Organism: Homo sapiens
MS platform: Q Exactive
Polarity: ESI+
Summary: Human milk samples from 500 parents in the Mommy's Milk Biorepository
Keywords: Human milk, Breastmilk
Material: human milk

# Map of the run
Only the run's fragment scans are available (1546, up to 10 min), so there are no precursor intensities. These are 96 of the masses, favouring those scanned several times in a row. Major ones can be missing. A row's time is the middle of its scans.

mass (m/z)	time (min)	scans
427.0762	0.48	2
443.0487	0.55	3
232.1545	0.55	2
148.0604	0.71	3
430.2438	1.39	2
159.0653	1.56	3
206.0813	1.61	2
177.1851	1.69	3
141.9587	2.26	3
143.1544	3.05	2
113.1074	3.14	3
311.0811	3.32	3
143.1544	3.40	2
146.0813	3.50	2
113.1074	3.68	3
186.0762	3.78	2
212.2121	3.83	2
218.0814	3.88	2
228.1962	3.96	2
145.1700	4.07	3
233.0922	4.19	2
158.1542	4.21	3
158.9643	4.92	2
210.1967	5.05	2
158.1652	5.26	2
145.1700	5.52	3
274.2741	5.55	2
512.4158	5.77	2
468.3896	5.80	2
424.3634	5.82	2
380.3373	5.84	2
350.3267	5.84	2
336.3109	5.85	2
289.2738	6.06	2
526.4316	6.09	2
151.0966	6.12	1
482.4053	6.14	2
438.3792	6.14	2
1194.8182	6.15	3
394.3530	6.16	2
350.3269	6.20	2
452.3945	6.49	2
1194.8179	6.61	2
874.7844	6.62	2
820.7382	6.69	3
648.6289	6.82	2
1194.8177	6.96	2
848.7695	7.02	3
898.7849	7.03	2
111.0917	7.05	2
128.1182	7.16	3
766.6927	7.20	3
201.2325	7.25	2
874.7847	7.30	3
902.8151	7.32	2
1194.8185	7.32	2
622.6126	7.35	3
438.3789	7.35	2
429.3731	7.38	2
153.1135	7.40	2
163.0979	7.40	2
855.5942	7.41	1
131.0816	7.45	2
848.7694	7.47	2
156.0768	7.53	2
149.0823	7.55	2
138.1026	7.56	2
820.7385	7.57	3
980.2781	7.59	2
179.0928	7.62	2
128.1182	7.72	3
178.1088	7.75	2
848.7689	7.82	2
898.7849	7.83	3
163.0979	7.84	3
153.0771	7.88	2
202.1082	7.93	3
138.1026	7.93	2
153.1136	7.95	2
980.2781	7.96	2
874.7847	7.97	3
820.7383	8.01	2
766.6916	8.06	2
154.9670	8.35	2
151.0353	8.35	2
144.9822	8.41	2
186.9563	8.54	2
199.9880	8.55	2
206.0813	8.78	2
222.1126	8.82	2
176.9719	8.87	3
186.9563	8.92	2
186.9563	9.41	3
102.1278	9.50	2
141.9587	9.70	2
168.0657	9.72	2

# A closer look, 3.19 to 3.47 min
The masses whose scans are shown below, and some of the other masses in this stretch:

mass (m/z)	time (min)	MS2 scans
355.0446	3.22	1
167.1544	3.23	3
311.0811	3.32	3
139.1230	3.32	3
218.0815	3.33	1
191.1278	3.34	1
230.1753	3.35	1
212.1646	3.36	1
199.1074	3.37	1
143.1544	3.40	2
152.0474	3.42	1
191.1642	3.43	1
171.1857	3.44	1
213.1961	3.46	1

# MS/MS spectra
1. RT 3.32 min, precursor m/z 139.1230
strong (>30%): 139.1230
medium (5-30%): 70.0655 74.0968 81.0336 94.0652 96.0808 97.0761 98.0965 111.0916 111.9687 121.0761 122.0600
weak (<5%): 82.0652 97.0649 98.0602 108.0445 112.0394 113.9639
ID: Best ion formula, uncertain: C8H15N2+.

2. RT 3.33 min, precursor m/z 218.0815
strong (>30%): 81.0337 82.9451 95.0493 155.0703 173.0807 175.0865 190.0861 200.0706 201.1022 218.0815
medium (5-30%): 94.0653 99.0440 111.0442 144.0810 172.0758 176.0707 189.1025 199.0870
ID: Ion formula C12H12NO3+; adduct and structure open. This scan alone may not settle the call. Estimated probability 0.96.
Annotated peaks:
m/z 218.0815 precursor
m/z 200.0706 C12H10NO2+ (H2O lost)
m/z 190.0861 C11H12NO2+ (CO lost)
m/z 176.0707 C10H10NO2+ (C2H2O lost)
m/z 172.0758 C11H10NO+ (CH2O2 lost)
m/z 144.0810 C10H10N+ (C2H2O3 lost)
m/z 111.0442 C6H7O2+
m/z 99.0440 C5H7O2+
m/z 95.0493 C6H7O+
m/z 94.0653 C6H8N+
m/z 81.0337 C5H5O+

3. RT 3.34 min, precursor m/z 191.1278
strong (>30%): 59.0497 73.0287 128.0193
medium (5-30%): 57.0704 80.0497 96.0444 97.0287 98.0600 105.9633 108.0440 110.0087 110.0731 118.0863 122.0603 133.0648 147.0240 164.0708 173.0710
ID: Likely formula C9H18O4 ([M+H]+, ion C9H19O4+). Estimated probability 0.78.
Annotated peaks:
m/z 97.0287 C5H5O2+
m/z 73.0287 C3H5O2+
m/z 59.0497 C3H7O+
m/z 57.0704 C4H9+
Possible structures for C9H18O4 [M+H]+ (probability):
2-(2-butoxyethoxy)ethyl formate, CCCCOCCOCCOC=O: 13%
not listed: 87%

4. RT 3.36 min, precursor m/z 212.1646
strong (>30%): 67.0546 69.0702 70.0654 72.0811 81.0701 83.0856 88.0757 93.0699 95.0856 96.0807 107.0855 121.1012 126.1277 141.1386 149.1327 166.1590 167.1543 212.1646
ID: Ion formula C12H22NO2+; adduct and structure open. Estimated probability 0.98.
Annotated peaks:
m/z 212.1646 precursor
m/z 166.1590 C11H20N+ (CH2O2 lost)
m/z 149.1327 C11H17+ (CH5NO2 lost)
m/z 126.1277 C8H16N+ (C4H6O2 lost)
m/z 121.1012 C9H13+ (C3H9NO2 lost)
m/z 107.0855 C8H11+
m/z 96.0807 C6H10N+
m/z 95.0856 C7H11+
m/z 93.0699 C7H9+
m/z 88.0757 C4H10NO+
m/z 83.0856 C6H11+
m/z 81.0701 C6H9+
m/z 72.0811 C4H10N+
m/z 70.0654 C4H8N+
m/z 69.0702 C5H9+
m/z 67.0546 C5H7+

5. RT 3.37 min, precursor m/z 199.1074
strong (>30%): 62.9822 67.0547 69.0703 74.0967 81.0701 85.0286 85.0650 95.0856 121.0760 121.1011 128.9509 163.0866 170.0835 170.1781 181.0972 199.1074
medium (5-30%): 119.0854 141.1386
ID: Best ion formula, uncertain: C9H15N2O3+. Estimated probability 0.86.
Annotated peaks:
m/z 199.1074 precursor
m/z 181.0972 C9H13N2O2+ (H2O lost)
m/z 163.0866 C9H11N2O+ (2 H2O lost)
m/z 121.0760 C7H9N2+ (C2H6O3 lost)
m/z 95.0856 C7H11+
m/z 85.0650 C5H9O+
m/z 85.0286 C4H5O2+
m/z 81.0701 C6H9+
m/z 74.0967 C4H12N+
m/z 69.0703 C5H9+
m/z 67.0547 C5H7+

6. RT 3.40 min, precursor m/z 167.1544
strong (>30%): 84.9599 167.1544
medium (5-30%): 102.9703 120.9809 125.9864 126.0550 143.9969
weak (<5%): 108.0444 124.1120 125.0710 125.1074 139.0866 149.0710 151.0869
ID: Best ion formula, uncertain: C10H19N2+. Another ion of the same compound would help confirm this. Much of the strong signal is not assigned to this ion.

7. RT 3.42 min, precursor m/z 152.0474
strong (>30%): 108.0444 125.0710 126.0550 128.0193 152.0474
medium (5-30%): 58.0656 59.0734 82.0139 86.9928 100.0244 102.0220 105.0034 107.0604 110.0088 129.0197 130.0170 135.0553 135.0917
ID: Best ion formula, uncertain: C6H11KNO+. Another ion of the same compound would help confirm this. Much of the strong signal is not assigned to this ion.

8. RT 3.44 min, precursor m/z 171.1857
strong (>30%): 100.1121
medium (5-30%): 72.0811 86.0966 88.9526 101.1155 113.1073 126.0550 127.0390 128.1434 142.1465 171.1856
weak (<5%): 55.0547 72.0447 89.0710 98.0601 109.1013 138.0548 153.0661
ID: Likely formula C10H22N2 ([M+H]+, ion C10H23N2+). Estimated probability 0.89.
Annotated peaks:
m/z 171.1856 precursor
m/z 128.1434 C8H18N+ (C2H5N lost)
m/z 113.1073 C6H13N2+ (C4H10 lost)
m/z 100.1121 C6H14N+ (C4H9N lost)
m/z 86.0966 C5H12N+ (C5H11N lost)
m/z 72.0811 C4H10N+ (C6H13N lost)

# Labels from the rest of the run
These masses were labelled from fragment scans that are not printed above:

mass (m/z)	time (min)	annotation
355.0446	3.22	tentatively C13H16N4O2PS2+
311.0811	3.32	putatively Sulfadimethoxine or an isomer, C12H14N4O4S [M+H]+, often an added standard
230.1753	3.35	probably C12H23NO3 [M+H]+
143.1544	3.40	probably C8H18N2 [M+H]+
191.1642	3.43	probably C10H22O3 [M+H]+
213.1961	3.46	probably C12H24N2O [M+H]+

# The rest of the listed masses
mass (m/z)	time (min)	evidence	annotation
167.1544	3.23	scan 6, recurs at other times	tentatively C10H19N2+ (the spectrum may be mixed) (perhaps background, or a peak's tail)
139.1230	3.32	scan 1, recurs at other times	tentatively C8H15N2+ (perhaps background, or a peak's tail)
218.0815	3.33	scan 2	probably C12H12NO3+
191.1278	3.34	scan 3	probably C9H18O4 [M+H]+
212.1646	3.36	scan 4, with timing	probably [M+H-H2O]+ of the molecule that gives 230.1753 (C12H23NO3)
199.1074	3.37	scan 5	tentatively C9H15N2O3+
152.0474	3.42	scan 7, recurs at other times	tentatively C6H11KNO+ (the spectrum may be mixed) (perhaps background, or a peak's tail)
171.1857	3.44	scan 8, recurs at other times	probably C10H22N2 [M+H]+ (perhaps background, or a peak's tail)

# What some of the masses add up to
- At 3.35 min, 2 masses probably come from one molecule, C12H23NO3: 230.1753 [M+H]+ and 212.1646 [M+H-H2O]+.